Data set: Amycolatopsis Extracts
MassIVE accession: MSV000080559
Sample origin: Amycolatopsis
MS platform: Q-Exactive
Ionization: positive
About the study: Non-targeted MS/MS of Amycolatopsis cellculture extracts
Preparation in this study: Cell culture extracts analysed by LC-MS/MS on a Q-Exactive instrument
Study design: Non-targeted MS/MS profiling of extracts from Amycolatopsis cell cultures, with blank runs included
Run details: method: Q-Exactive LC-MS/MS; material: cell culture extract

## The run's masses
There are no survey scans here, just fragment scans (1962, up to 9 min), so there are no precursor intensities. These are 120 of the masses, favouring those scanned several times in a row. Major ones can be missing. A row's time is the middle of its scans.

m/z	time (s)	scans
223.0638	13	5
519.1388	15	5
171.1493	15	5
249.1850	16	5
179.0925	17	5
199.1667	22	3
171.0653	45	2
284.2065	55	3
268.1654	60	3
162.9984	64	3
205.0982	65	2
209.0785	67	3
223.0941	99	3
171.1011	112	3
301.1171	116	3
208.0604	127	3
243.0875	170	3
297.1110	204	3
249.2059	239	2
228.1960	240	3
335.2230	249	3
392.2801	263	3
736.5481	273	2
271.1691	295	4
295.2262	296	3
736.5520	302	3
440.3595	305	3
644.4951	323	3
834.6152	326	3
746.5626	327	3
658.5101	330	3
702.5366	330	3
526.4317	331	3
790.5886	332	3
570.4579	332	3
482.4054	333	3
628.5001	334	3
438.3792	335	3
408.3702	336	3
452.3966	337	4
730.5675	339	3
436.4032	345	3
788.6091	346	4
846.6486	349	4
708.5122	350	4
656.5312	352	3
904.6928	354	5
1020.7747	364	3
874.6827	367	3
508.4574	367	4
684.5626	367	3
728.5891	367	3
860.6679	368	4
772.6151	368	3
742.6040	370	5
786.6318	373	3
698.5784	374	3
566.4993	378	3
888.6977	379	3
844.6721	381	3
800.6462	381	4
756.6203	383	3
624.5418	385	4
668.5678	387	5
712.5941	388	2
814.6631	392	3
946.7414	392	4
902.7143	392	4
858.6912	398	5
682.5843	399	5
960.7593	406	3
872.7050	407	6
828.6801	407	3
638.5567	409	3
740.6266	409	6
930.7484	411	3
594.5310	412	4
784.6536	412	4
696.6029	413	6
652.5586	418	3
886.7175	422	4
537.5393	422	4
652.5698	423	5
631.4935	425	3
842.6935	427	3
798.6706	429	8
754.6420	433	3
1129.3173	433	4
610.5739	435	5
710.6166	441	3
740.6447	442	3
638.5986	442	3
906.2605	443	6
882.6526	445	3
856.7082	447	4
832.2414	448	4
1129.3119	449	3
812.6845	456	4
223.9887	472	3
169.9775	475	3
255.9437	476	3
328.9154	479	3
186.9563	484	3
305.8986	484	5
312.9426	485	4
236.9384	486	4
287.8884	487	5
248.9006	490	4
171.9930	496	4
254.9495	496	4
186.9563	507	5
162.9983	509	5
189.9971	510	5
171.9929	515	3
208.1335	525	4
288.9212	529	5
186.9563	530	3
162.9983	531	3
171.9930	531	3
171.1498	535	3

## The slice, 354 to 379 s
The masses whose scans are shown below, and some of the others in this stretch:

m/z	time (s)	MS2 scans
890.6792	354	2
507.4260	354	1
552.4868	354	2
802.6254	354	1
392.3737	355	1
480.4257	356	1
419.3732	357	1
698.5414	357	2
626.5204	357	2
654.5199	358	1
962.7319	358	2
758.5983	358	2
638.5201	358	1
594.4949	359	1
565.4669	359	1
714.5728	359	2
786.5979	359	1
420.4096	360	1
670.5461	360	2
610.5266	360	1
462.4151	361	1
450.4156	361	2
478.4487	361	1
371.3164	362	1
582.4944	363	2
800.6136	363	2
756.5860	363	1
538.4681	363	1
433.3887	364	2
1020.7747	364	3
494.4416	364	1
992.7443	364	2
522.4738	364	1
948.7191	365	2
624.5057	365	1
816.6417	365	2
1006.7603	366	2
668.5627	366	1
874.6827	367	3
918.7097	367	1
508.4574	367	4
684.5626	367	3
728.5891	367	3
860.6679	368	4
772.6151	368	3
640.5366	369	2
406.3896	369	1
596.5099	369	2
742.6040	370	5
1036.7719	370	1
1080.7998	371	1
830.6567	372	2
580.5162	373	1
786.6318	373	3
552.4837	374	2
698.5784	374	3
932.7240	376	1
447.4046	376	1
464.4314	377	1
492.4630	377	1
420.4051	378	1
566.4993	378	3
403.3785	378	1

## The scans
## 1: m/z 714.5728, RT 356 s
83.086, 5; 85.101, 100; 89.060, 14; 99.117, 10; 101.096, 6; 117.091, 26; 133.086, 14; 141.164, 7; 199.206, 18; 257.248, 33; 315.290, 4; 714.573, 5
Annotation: Tentatively CCCCCCCCCCCCCCCCCOCCOCCOCCOCCOCCOCCOCCOCCOCCOCCO or a related isomer (C37H76O11, [M+NH4]+). Confidence 0.51. Class: Organooxygen compounds. A better scan would help confirm this.
Annotated peaks: 83.086: C6H11+; 85.101: C6H13+; 99.117: C7H15+; 101.096: C6H13O+; 117.091: C6H13O2+; 141.164: C10H21+; 199.206: C13H27O+; 257.248: C16H33O2+; 315.290: C19H39O3+; 714.573: C37H80NO11+ precursor

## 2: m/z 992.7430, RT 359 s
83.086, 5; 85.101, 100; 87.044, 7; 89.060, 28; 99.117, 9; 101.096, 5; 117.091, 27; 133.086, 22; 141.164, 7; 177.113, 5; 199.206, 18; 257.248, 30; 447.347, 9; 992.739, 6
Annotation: C50H106NO17+; most likely C50H102O17 as [M+NH4]+. No structure assigned. A better scan would help confirm this. Confidence 0.85.
Annotated peaks: 83.086: C6H11+; 85.101: C6H13+; 87.044: C4H7O2+; 89.060: C4H9O2+; 99.117: C7H15+; 101.096: C6H13O+; 117.091: C6H13O2+; 133.086: C6H13O3+; 141.164: C10H21+; 177.113: C8H17O4+; 199.206: C13H27O+; 257.248: C16H33O2+; 447.347: C28H47O4+; 992.739: C50H106NO17+ precursor
Possible structures for C50H102O17 [M+NH4]+ (probability): CCCCCCCCCCCCCCCCCCOCCOCCOCCOCCOCCOCCOCCOCCOCCOCCOCCOCCOCCOCCOCCOCCO: 0.42; CC(C)CCCCCCCCCCCCCCCOCCOCCOCCOCCOCCOCCOCCOCCOCCOCCOCCOCCOCCOCCOCCOCCO: 0.04; other: 0.54

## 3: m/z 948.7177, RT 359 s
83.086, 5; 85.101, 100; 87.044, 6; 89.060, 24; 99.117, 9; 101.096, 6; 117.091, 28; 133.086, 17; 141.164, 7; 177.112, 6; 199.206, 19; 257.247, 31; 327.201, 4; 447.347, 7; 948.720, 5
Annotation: C48H102NO16+; most likely C48H98O16 as [M+NH4]+. No structure assigned. A better scan would help confirm this. Confidence 0.81.
Annotated peaks: 83.086: C6H11+; 85.101: C6H13+; 87.044: C4H7O2+; 89.060: C4H9O2+; 99.117: C7H15+; 101.096: C6H13O+; 117.091: C6H13O2+; 133.086: C6H13O3+; 141.164: C10H21+; 177.112: C8H17O4+; 199.206: C13H27O+; 257.247: C16H33O2+; 327.201: C14H31O8+; 447.347: C28H47O4+; 948.720: C48H102NO16+ precursor
Possible structures for C48H98O16 [M+NH4]+ (probability): CCCCCCCCCCCCCCCCCCOCCOCCOCCOCCOCCOCCOCCOCCOCCOCCOCCOCCOCCOCCOCCO: 0.39; other: 0.61

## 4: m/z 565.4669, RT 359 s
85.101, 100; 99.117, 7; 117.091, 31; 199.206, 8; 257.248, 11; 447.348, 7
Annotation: Ion formula probably C31H65O8+. Confidence 0.60.
Annotated peaks: 85.101: C6H13+; 99.117: C7H15+; 117.091: C6H13O2+; 199.206: C13H27O+; 257.248: C16H33O2+
Possible structures for C31H64O8 [M+H]+ (probability): CCCCCCCCOCCCOCCCOCCCOCCCOCCOCC(O)COCC(C)(C)CC: 0.13; CCCCCCCCCCCCCCOCC(C)OCC(C)OCC(C)OCCOCCOCCOCCO: 0.04; CCCCCCCCCCCCCOCC(C)OCC(C)OCC(C)OCC(C)OCCOCCOCCO: 0.03; CCCCCCCCCCCCOCC(C)OCC(C)OCC(C)OCC(C)OCC(C)OCCOCCO: 0.03; other: 0.77

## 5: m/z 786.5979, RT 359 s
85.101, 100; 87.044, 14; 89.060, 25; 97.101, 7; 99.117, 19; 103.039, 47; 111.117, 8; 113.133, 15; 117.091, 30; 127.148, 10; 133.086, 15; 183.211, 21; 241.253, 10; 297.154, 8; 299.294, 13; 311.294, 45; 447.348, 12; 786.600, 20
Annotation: Low-mass fragments fit 127.148 C9H19+, 113.133 C8H17+, 111.117 C8H15+, 103.039 C4H7O3+, 99.117 C7H15+, 97.101 C7H13+, 89.060 C4H9O2+, 87.044 C4H7O2+, 85.101 C6H13+. Commonly read as 89.060 (polyethylene glycol unit), though other structures fit. Formula: undetermined. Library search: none.

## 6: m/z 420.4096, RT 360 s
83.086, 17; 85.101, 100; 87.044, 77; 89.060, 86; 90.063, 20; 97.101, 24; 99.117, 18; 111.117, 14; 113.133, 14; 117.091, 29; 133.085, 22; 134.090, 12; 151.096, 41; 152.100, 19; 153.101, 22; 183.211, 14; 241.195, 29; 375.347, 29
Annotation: Low-mass fragments fit 113.133 C8H17+, 111.117 C8H15+, 99.117 C7H15+, 97.101 C7H13+, 89.060 C4H9O2+, 87.044 C4H7O2+, 85.101 C6H13+, 83.086 C6H11+. Commonly read as 89.060 (polyethylene glycol unit), though other structures fit. Formula: undetermined. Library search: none.

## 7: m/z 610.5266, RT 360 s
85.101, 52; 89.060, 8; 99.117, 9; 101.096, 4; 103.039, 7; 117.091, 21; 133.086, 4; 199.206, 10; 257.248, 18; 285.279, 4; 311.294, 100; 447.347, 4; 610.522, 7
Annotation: Low-mass fragments fit 103.039 C4H7O3+, 99.117 C7H15+, 89.060 C4H9O2+, 85.101 C6H13+. Formula: undetermined. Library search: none.

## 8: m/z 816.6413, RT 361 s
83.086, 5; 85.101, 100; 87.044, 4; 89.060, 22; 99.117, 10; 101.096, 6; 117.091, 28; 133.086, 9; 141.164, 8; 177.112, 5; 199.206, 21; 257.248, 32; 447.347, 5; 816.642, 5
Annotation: Ion formula probably C42H90NO13+. Confidence 0.58.
Annotated peaks: 83.086: C6H11+; 85.101: C6H13+; 87.044: C4H7O2+; 89.060: C4H9O2+; 99.117: C7H15+; 101.096: C6H13O+; 117.091: C6H13O2+; 133.086: C6H13O3+; 141.164: C10H21+; 177.112: C8H17O4+; 199.206: C13H27O+; 257.248: C16H33O2+; 447.347: C28H47O4+; 816.642: C42H90NO13+ precursor
Possible structures for C42H86O13 [M+NH4]+ (probability): CCCCCCCCCCOCC(C)OCC(C)OCC(C)OCC(C)OCC(C)OCC(C)OCC(C)OCC(C)OCCOCCOCCOCCO (in silico): 0.15; other: 0.85

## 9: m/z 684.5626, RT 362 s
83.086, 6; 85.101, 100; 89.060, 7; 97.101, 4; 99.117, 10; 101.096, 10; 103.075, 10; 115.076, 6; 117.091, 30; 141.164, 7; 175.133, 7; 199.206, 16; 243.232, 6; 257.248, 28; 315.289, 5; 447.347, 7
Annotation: C36H78NO10+; most likely C36H74O10 as [M+NH4]+. No structure assigned. Confidence 0.78. Class: Organooxygen compounds.
Annotated peaks: 83.086: C6H11+; 85.101: C6H13+; 97.101: C7H13+; 99.117: C7H15+; 101.096: C6H13O+; 103.075: C5H11O2+; 115.076: C6H11O2+; 117.091: C6H13O2+; 141.164: C10H21+; 175.133: C9H19O3+; 199.206: C13H27O+; 243.232: C15H31O2+; 257.248: C16H33O2+; 315.289: C19H39O3+
Possible structures for C36H74O10 [M+NH4]+ (probability): CCCCCCCCCCOCC(C)OCC(C)OCC(C)OCC(C)OCC(C)OCC(C)OCC(C)OCCOCCOC (in silico): 0.07; CCCCCCCCCCCCOCC(C)OCC(C)OCC(C)OCC(C)OCC(C)OCC(C)OCCOCCOCCO: 0.05; other: 0.88

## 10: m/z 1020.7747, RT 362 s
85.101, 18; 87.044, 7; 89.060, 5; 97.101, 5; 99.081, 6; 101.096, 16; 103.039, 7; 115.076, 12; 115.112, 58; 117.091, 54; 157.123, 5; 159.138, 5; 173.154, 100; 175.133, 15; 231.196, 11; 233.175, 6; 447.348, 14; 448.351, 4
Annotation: Ion formula probably C52H110NO17+. Confidence 0.64.
Annotated peaks: 85.101: C6H13+; 87.044: C4H7O2+; 89.060: C4H9O2+; 97.101: C7H13+; 99.081: C6H11O+; 101.096: C6H13O+; 103.039: C4H7O3+; 115.076: C6H11O2+; 115.112: C7H15O+; 117.091: C6H13O2+; 157.123: C9H17O2+; 159.138: C9H19O2+; 173.154: C10H21O2+; 175.133: C9H19O3+; 231.196: C13H27O3+; 233.175: C12H25O4+; 447.348: C28H47O4+
Possible structures for C52H106O17 [M+NH4]+ (probability): CCCCOCC(C)OCC(C)OCC(C)OCC(C)OCC(C)OCC(C)OCC(C)OCC(C)OCC(C)OCC(C)OCC(C)OCC(C)OCC(C)OCC(C)OCC(C)OCC(C)O: 0.48; other: 0.52

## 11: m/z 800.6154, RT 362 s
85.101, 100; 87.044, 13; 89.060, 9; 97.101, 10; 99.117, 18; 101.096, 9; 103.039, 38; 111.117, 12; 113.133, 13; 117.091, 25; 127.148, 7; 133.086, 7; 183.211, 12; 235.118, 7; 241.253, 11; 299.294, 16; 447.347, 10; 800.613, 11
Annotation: Low-mass fragments fit 127.148 C9H19+, 113.133 C8H17+, 111.117 C8H15+, 103.039 C4H7O3+, 99.117 C7H15+, 97.101 C7H13+, 89.060 C4H9O2+, 87.044 C4H7O2+, 85.101 C6H13+. Formula: undetermined. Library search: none.

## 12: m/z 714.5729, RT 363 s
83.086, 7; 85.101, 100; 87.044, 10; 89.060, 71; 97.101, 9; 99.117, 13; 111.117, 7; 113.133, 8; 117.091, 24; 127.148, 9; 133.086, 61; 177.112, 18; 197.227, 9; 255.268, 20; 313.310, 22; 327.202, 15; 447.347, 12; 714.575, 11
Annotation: Tentatively CCCCCCCCCCCCCCCCCOCCOCCOCCOCCOCCOCCOCCOCCOCCOCCO or a related isomer (C37H76O11, [M+NH4]+). Confidence 0.51. Class: Organooxygen compounds.
Annotated peaks: 83.086: C6H11+; 85.101: C6H13+; 87.044: C4H7O2+; 97.101: C7H13+; 99.117: C7H15+; 111.117: C8H15+; 113.133: C8H17+; 117.091: C6H13O2+; 127.148: C9H19+; 197.227: C14H29+; 255.268: C17H35O+; 313.310: C20H41O2+; 327.202: C14H31O8+; 714.575: C37H80NO11+ precursor

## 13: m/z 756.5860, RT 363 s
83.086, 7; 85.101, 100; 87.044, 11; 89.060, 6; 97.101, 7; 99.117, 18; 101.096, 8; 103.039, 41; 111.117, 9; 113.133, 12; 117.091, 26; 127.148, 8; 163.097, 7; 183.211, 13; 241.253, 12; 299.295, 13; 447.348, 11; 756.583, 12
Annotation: Low-mass fragments fit 127.148 C9H19+, 113.133 C8H17+, 111.117 C8H15+, 103.039 C4H7O3+, 99.117 C7H15+, 97.101 C7H13+, 89.060 C4H9O2+, 87.044 C4H7O2+, 85.101 C6H13+, 83.086 C6H11+. Tentative formulas, best first: C43H83NO7P+ 0.18. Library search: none.

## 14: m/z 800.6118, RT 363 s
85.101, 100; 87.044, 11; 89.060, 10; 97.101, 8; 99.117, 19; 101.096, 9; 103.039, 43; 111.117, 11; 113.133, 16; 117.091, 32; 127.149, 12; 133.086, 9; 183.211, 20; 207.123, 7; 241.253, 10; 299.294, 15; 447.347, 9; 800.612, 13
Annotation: Low-mass fragments fit 127.149 C9H19+, 113.133 C8H17+, 111.117 C8H15+, 103.039 C4H7O3+, 99.117 C7H15+, 97.101 C7H13+, 89.060 C4H9O2+, 87.044 C4H7O2+, 85.101 C6H13+. Formula: undetermined. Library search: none.

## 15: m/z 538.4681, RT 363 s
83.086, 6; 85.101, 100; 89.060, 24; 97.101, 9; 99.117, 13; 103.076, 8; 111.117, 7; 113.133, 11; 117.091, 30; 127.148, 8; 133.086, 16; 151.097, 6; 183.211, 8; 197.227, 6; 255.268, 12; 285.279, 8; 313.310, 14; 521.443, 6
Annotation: C29H64NO7+; most likely C29H60O7 as [M+NH4]+. No structure assigned. Confidence 0.80.
Annotated peaks: 83.086: C6H11+; 85.101: C6H13+; 97.101: C7H13+; 99.117: C7H15+; 103.076: C5H11O2+; 111.117: C8H15+; 113.133: C8H17+; 117.091: C6H13O2+; 127.148: C9H19+; 151.097: C6H15O4+; 183.211: C13H27+; 197.227: C14H29+; 255.268: C17H35O+; 285.279: C18H37O2+; 521.443: C29H61O7+ (NH3 lost)

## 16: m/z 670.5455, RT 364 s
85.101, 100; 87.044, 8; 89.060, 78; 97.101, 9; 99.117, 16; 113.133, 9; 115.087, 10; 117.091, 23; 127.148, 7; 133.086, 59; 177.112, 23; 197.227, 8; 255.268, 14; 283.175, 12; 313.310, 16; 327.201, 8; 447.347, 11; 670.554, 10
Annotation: C35H76NO10+; most likely C35H72O10 as [M+NH4]+. No structure assigned. Confidence 0.83. Class: Organooxygen compounds.
Annotated peaks: 85.101: C6H13+; 87.044: C4H7O2+; 97.101: C7H13+; 99.117: C7H15+; 113.133: C8H17+; 117.091: C6H13O2+; 127.148: C9H19+; 197.227: C14H29+; 255.268: C17H35O+; 283.175: C12H27O7+; 313.310: C20H41O2+; 327.201: C14H31O8+; 670.554: C35H76NO10+ precursor
Possible structures for C35H72O10 [M+NH4]+ (probability): CCCCCCCCCCCCCCOCC(C)OCC(C)OCC(C)OCCOCCOCCOCCOCCOCCO: 0.43; CCCCCCCCCCCCCOCC(C)OCC(C)OCC(C)OCC(C)OCCOCCOCCOCCOCCO: 0.05; other: 0.52

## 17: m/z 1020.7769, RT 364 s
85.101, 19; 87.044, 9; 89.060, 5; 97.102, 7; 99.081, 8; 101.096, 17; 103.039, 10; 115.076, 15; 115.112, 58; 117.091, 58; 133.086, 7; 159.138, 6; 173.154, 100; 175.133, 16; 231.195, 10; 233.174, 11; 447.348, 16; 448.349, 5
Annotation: Ion formula probably C52H110NO17+. Confidence 0.64.
Annotated peaks: 85.101: C6H13+; 87.044: C4H7O2+; 89.060: C4H9O2+; 97.102: C7H13+; 99.081: C6H11O+; 101.096: C6H13O+; 103.039: C4H7O3+; 115.076: C6H11O2+; 115.112: C7H15O+; 117.091: C6H13O2+; 133.086: C6H13O3+; 159.138: C9H19O2+; 173.154: C10H21O2+; 175.133: C9H19O3+; 231.195: C13H27O3+; 233.174: C12H25O4+; 447.348: C28H47O4+
Possible structures for C52H106O17 [M+NH4]+ (probability): CCCCOCC(C)OCC(C)OCC(C)OCC(C)OCC(C)OCC(C)OCC(C)OCC(C)OCC(C)OCC(C)OCC(C)OCC(C)OCC(C)OCC(C)OCC(C)OCC(C)O: 0.48; other: 0.52

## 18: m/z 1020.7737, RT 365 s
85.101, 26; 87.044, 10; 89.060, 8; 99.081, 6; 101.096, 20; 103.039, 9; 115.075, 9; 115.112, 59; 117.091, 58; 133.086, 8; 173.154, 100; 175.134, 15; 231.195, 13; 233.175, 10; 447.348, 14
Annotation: Ion formula probably C52H110NO17+. Confidence 0.64.
Annotated peaks: 85.101: C6H13+; 87.044: C4H7O2+; 89.060: C4H9O2+; 99.081: C6H11O+; 101.096: C6H13O+; 103.039: C4H7O3+; 115.075: C6H11O2+; 115.112: C7H15O+; 117.091: C6H13O2+; 133.086: C6H13O3+; 173.154: C10H21O2+; 175.134: C9H19O3+; 231.195: C13H27O3+; 233.175: C12H25O4+; 447.348: C28H47O4+
Possible structures for C52H106O17 [M+NH4]+ (probability): CCCCOCC(C)OCC(C)OCC(C)OCC(C)OCC(C)OCC(C)OCC(C)OCC(C)OCC(C)OCC(C)OCC(C)OCC(C)OCC(C)OCC(C)OCC(C)OCC(C)O: 0.48; other: 0.52

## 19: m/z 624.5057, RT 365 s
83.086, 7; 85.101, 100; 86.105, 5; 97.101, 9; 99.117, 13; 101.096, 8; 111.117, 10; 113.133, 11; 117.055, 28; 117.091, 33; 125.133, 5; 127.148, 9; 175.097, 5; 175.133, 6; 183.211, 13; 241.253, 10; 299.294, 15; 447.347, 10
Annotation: Low-mass fragments fit 127.148 C9H19+, 125.133 C9H17+, 117.055 C5H9O3+, 113.133 C8H17+, 111.117 C8H15+, 99.117 C7H15+, 97.101 C7H13+, 85.101 C6H13+, 83.086 C6H11+. Formula: undetermined. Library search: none.

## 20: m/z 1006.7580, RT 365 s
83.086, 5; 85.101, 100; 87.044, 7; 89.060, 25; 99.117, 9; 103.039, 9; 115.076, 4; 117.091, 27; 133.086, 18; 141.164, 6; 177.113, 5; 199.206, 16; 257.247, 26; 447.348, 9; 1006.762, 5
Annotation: Low-mass fragments fit 141.164 C10H21+, 103.039 C4H7O3+, 99.117 C7H15+, 89.060 C4H9O2+, 87.044 C4H7O2+, 85.101 C6H13+, 83.086 C6H11+. Commonly read as 89.060 (polyethylene glycol unit), though other structures fit. Formula: undetermined. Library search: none.

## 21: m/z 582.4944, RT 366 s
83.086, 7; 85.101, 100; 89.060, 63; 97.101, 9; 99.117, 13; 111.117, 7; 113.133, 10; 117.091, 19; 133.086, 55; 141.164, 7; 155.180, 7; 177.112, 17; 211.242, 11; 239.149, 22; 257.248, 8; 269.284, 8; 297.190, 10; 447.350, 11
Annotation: Tentatively CCCCCCCCCCCCCCOCC(C)OCC(C)OCC(C)OCCOCCOCCOCCO or a related isomer (C31H64O8, [M+NH4]+). Confidence 0.51. Class: Organooxygen compounds.
Annotated peaks: 83.086: C6H11+; 85.101: C6H13+; 97.101: C7H13+; 99.117: C7H15+; 111.117: C8H15+; 113.133: C8H17+; 117.091: C6H13O2+; 141.164: C10H21+; 155.180: C11H23+; 211.242: C15H31+; 239.149: C10H23O6+; 257.248: C16H33O2+; 269.284: C18H37O+; 297.190: C13H29O7+
Possible structures for C31H64O8 [M+NH4]+ (probability): CCCCCCCCCCCCCCOCC(C)OCC(C)OCC(C)OCCOCCOCCOCCO: 0.36; CCCCCCCCCCCCCCCCCOCCOCCOCCOCCOCCOCCOCCO: 0.03; other: 0.61

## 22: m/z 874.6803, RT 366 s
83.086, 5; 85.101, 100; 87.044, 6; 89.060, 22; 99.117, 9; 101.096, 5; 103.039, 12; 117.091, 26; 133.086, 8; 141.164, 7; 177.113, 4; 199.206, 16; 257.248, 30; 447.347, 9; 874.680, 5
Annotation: Ion formula probably C45H96NO14+. A better scan would help confirm this. Confidence 0.70.
Annotated peaks: 83.086: C6H11+; 85.101: C6H13+; 87.044: C4H7O2+; 89.060: C4H9O2+; 99.117: C7H15+; 101.096: C6H13O+; 103.039: C4H7O3+; 117.091: C6H13O2+; 133.086: C6H13O3+; 141.164: C10H21+; 177.113: C8H17O4+; 199.206: C13H27O+; 257.248: C16H33O2+; 447.347: C28H47O4+; 874.680: C45H96NO14+ precursor

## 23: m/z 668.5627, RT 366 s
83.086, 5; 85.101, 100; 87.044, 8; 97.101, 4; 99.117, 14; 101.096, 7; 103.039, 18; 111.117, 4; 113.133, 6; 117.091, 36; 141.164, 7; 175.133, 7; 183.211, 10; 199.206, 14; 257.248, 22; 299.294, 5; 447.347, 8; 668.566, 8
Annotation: Tentatively CCCCCCCCCCCCCCCOCC(C)OCC(C)OCC(C)OCC(C)OCC(C)OCCOCCOCCO or a related isomer (C36H74O9, [M+NH4]+). Confidence 0.50. Class: Organooxygen compounds.
Annotated peaks: 83.086: C6H11+; 85.101: C6H13+; 87.044: C4H7O2+; 97.101: C7H13+; 99.117: C7H15+; 101.096: C6H13O+; 103.039: C4H7O3+; 111.117: C8H15+; 113.133: C8H17+; 117.091: C6H13O2+; 141.164: C10H21+; 175.133: C9H19O3+; 183.211: C13H27+; 199.206: C13H27O+; 257.248: C16H33O2+; 299.294: C19H39O2+; 668.566: C36H78NO9+ precursor
Possible structures for C36H74O9 [M+NH4]+ (probability): CCCCCCCCCCCCCCCOCC(C)OCC(C)OCC(C)OCC(C)OCC(C)OCCOCCOCCO: 0.05; CCCCCCCCCCCCCCOCC(C)OCC(C)OCC(C)OCC(C)OCC(C)OCC(C)OCCOCCO: 0.04; CCCCCCCCCCCCCOCC(C)OCC(C)OCC(C)OCC(C)OCC(C)OCC(C)OCCOCCOC (in silico): 0.03; other: 0.88

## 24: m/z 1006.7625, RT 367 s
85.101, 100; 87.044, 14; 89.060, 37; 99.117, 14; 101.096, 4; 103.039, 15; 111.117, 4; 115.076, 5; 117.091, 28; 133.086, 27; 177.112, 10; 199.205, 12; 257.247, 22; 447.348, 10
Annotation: Low-mass fragments fit 103.039 C4H7O3+, 99.117 C7H15+, 89.060 C4H9O2+, 87.044 C4H7O2+, 85.101 C6H13+. Commonly read as 89.060 (polyethylene glycol unit), though other structures fit. Formula: undetermined. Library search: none.

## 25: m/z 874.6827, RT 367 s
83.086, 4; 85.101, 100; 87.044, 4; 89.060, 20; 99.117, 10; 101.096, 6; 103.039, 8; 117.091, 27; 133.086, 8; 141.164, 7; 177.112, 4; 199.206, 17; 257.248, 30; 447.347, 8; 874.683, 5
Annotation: Ion formula probably C45H96NO14+. A better scan would help confirm this. Confidence 0.72.
Annotated peaks: 83.086: C6H11+; 85.101: C6H13+; 87.044: C4H7O2+; 89.060: C4H9O2+; 99.117: C7H15+; 101.096: C6H13O+; 103.039: C4H7O3+; 117.091: C6H13O2+; 133.086: C6H13O3+; 141.164: C10H21+; 177.112: C8H17O4+; 199.206: C13H27O+; 257.248: C16H33O2+; 447.347: C28H47O4+; 874.683: C45H96NO14+ precursor

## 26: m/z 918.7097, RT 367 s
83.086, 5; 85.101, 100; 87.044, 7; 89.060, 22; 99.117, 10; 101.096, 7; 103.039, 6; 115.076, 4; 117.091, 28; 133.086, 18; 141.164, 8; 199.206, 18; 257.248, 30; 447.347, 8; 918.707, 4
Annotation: Low-mass fragments fit 141.164 C10H21+, 103.039 C4H7O3+, 99.117 C7H15+, 89.060 C4H9O2+, 87.044 C4H7O2+, 85.101 C6H13+, 83.086 C6H11+. Commonly read as 89.060 (polyethylene glycol unit), though other structures fit. Formula: undetermined. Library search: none.

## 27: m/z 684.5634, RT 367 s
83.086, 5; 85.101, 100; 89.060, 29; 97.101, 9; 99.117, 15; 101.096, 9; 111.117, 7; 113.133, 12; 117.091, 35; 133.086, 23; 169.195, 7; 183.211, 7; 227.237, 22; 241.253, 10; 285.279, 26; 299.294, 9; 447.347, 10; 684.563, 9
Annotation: C36H78NO10+; most likely C36H74O10 as [M+NH4]+. No structure assigned. Confidence 0.75. Class: Organooxygen compounds.
Annotated peaks: 83.086: C6H11+; 85.101: C6H13+; 97.101: C7H13+; 99.117: C7H15+; 101.096: C6H13O+; 111.117: C8H15+; 113.133: C8H17+; 117.091: C6H13O2+; 169.195: C12H25+; 183.211: C13H27+; 227.237: C15H31O+; 241.253: C16H33O+; 285.279: C18H37O2+; 299.294: C19H39O2+; 684.563: C36H78NO10+ precursor
Possible structures for C36H74O10 [M+NH4]+ (probability): CCCCCCCCCCOCC(C)OCC(C)OCC(C)OCC(C)OCC(C)OCC(C)OCC(C)OCCOCCOC (in silico): 0.07; CCCCCCCCCCCCOCC(C)OCC(C)OCC(C)OCC(C)OCC(C)OCC(C)OCCOCCOCCO: 0.05; other: 0.88

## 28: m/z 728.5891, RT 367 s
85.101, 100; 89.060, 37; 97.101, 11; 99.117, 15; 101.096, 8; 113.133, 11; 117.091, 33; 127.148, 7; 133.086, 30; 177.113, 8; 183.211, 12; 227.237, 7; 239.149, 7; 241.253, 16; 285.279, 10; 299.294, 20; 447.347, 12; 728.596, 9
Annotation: C38H82NO11+; most likely C38H78O11 as [M+NH4]+. No structure assigned. Confidence 0.93. Class: Organooxygen compounds.
Annotated peaks: 85.101: C6H13+; 97.101: C7H13+; 99.117: C7H15+; 101.096: C6H13O+; 113.133: C8H17+; 117.091: C6H13O2+; 127.148: C9H19+; 183.211: C13H27+; 227.237: C15H31O+; 239.149: C10H23O6+; 241.253: C16H33O+; 285.279: C18H37O2+; 299.294: C19H39O2+; 728.596: C38H82NO11+ precursor
Possible structures for C38H78O11 [M+NH4]+ (probability): CCCCCCCCCCCCCOCC(C)OCC(C)OCC(C)OCC(C)OCC(C)OCCOCCOCCOCCOCCO: 0.13; CCCCCCCCCCCCCCOCC(C)OCC(C)OCC(C)OCC(C)OCCOCCOCCOCCOCCOCCO: 0.06; CCCCCCCCCCCCCCCCCCOCCOCCOCCOCCOCCOCCOCCOCCOCCOCCO: 0.05; other: 0.76

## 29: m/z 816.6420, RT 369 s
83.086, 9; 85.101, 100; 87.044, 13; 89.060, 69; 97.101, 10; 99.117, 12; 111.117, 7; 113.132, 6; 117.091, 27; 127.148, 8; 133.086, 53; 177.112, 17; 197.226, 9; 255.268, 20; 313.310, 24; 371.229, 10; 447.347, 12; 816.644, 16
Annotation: Tentatively CCCCCCCCCCCCCOCCOCCOCCOCCOCCOCCOCCOCCOCCOCCOCCOCCOCCCCC or a related isomer (C42H86O13, [M+NH4]+). Confidence 0.51.
Annotated peaks: 83.086: C6H11+; 85.101: C6H13+; 87.044: C4H7O2+; 89.060: C4H9O2+; 97.101: C7H13+; 99.117: C7H15+; 111.117: C8H15+; 113.132: C8H17+; 117.091: C6H13O2+; 127.148: C9H19+; 133.086: C6H13O3+; 177.112: C8H17O4+; 197.226: C14H29+; 255.268: C17H35O+; 313.310: C20H41O2+; 371.229: C16H35O9+; 447.347: C28H47O4+; 816.644: C42H90NO13+ precursor

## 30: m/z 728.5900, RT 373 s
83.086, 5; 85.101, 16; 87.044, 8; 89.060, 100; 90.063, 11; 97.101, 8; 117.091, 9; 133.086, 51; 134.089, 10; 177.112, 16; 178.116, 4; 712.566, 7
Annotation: Tentatively CCCCCCCCCCCCCCCCCCOCCOCCOCCOCCOCCOCCOCCOCCOCCOCCO or a related isomer (C38H78O11, [M+NH4]+). Confidence 0.52. Class: Organooxygen compounds.
Annotated peaks: 83.086: C6H11+; 85.101: C6H13+; 87.044: C4H7O2+; 97.101: C7H13+; 117.091: C6H13O2+

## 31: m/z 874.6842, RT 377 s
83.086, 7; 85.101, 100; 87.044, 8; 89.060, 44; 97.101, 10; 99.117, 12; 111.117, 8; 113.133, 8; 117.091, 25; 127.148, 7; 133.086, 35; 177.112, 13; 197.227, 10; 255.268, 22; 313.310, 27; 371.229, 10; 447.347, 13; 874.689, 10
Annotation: C45H96NO14+; most likely C45H92O14 as [M+NH4]+. No structure assigned. Confidence 0.77. Class: Organooxygen compounds.
Annotated peaks: 83.086: C6H11+; 85.101: C6H13+; 87.044: C4H7O2+; 89.060: C4H9O2+; 97.101: C7H13+; 99.117: C7H15+; 111.117: C8H15+; 113.133: C8H17+; 117.091: C6H13O2+; 127.148: C9H19+; 133.086: C6H13O3+; 177.112: C8H17O4+; 197.227: C14H29+; 255.268: C17H35O+; 313.310: C20H41O2+; 371.229: C16H35O9+; 447.347: C28H47O4+; 874.689: C45H96NO14+ precursor

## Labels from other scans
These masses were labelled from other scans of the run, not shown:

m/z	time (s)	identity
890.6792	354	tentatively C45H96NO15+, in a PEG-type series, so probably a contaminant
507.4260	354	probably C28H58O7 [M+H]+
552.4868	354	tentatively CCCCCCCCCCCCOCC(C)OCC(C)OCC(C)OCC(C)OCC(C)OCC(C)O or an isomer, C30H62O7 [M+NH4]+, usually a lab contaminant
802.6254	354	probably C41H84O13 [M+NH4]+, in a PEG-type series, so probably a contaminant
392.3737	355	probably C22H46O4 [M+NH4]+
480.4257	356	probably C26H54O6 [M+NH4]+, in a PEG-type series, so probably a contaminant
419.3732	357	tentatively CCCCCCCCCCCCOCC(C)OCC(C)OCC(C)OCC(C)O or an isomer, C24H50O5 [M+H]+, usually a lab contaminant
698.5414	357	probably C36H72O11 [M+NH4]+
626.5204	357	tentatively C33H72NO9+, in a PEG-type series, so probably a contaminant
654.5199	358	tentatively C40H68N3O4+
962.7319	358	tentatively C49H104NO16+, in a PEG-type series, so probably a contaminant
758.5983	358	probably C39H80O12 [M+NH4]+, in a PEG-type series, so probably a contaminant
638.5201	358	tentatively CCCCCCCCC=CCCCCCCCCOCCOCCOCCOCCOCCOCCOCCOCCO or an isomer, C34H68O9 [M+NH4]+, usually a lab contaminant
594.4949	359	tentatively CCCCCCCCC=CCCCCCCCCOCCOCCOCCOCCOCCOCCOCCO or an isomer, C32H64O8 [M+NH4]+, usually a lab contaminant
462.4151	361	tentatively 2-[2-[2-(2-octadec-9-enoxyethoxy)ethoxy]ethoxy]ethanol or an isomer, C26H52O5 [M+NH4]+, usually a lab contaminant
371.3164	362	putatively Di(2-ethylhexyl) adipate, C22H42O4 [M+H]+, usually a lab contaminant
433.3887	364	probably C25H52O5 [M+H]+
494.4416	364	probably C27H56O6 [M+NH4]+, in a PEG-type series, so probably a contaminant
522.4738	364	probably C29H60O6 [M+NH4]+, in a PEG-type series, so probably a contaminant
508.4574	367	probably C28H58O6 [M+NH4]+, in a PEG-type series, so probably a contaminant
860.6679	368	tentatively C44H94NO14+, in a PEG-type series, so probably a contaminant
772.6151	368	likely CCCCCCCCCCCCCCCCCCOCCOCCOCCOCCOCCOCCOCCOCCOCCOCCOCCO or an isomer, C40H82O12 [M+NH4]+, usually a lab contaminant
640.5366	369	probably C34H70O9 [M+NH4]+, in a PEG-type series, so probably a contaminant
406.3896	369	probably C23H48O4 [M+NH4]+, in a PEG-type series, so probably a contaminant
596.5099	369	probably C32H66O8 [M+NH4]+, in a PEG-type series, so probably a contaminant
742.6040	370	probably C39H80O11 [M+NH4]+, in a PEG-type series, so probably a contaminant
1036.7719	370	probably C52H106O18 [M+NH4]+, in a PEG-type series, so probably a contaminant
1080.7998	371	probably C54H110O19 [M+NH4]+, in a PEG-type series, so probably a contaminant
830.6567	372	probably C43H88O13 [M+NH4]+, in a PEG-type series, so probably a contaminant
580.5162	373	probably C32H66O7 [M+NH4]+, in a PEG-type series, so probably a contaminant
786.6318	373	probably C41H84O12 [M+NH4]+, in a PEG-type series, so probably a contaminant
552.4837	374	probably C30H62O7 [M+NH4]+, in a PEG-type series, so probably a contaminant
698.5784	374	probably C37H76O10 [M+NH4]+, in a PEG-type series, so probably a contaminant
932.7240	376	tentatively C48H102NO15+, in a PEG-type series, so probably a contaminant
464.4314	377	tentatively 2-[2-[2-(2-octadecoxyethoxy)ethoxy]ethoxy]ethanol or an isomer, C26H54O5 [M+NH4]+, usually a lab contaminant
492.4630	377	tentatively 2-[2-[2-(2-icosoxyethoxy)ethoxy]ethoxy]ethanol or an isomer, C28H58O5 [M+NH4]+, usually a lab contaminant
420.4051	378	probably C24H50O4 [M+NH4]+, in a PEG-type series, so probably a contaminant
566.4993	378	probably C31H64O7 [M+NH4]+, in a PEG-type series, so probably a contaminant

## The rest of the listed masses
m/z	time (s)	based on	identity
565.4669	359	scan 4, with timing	probably [M+H]+ of the molecule that gives 582.4944 (C31H64O8), usually a lab contaminant
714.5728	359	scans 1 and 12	tentatively CCCCCCCCCCCCCCCCCOCCOCCOCCOCCOCCOCCOCCOCCOCCOCCO or an isomer, C37H76O11 [M+NH4]+, usually a lab contaminant
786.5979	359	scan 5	no label
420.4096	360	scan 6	no label
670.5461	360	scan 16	probably C35H72O10 [M+NH4]+, in a PEG-type series, so probably a contaminant
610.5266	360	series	likely an ethoxylated polymer, in a series 44.026 Da apart in neutral mass
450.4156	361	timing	probably [M+NH4]+ of the molecule that gives 433.3887 (C25H52O5)
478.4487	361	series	likely an ethoxylated polymer, in a series 44.026 Da apart in neutral mass
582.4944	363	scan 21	tentatively CCCCCCCCCCCCCCOCC(C)OCC(C)OCC(C)OCCOCCOCCOCCO or an isomer, C31H64O8 [M+NH4]+, usually a lab contaminant
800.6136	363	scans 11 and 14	no label
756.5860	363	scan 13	no label
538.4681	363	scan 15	probably C29H60O7 [M+NH4]+, in a PEG-type series, so probably a contaminant
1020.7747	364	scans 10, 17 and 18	tentatively C52H110NO17+
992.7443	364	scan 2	probably C50H102O17 [M+NH4]+, in a PEG-type series, so probably a contaminant
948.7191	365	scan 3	probably C48H98O16 [M+NH4]+, in a PEG-type series, so probably a contaminant
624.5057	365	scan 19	no label
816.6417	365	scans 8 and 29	tentatively CCCCCCCCCCCCCOCCOCCOCCOCCOCCOCCOCCOCCOCCOCCOCCOCCOCCCCC or an isomer, C42H86O13 [M+NH4]+, usually a lab contaminant
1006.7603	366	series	likely an ethoxylated polymer, in a series 44.026 Da apart in neutral mass
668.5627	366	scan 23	tentatively CCCCCCCCCCCCCCCOCC(C)OCC(C)OCC(C)OCC(C)OCC(C)OCCOCCOCCO or an isomer, C36H74O9 [M+NH4]+, usually a lab contaminant
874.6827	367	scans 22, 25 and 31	probably C45H92O14 [M+NH4]+, in a PEG-type series, so probably a contaminant
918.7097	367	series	likely an ethoxylated polymer, in a series 44.026 Da apart in neutral mass
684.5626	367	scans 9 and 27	probably C36H74O10 [M+NH4]+, in a PEG-type series, so probably a contaminant
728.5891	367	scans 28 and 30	tentatively CCCCCCCCCCCCCCCCCCOCCOCCOCCOCCOCCOCCOCCOCCOCCOCCO or an isomer, C38H78O11 [M+NH4]+, usually a lab contaminant
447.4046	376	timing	probably [M+H]+ of the molecule that gives 464.4314 (C26H54O5), usually a lab contaminant
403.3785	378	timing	probably [M+H]+ of the molecule that gives 420.4051 (C24H50O4), in a PEG-type series, so probably a contaminant

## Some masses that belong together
- At 363 s, 2 masses probably come from one molecule, tentatively CCCCCCCCCCCCCCOCC(C)OCC(C)OCC(C)OCCOCCOCCOCCO or an isomer (C31H64O8), usually a lab contaminant: 582.4944 [M+NH4]+ and 565.4669 [M+H]+.
- At 364 s, 2 masses probably come from one molecule, C25H52O5: 433.3887 [M+H]+ and 450.4156 [M+NH4]+.
- At 377 s, 2 masses probably come from one molecule, tentatively 2-[2-[2-(2-octadecoxyethoxy)ethoxy]ethoxy]ethanol or an isomer (C26H54O5), usually a lab contaminant: 464.4314 [M+NH4]+ and 447.4046 [M+H]+.
- At 378 s, 2 masses probably come from one molecule, C24H50O4, in a PEG-type series, so probably a contaminant: 420.4051 [M+NH4]+ and 403.3785 [M+H]+.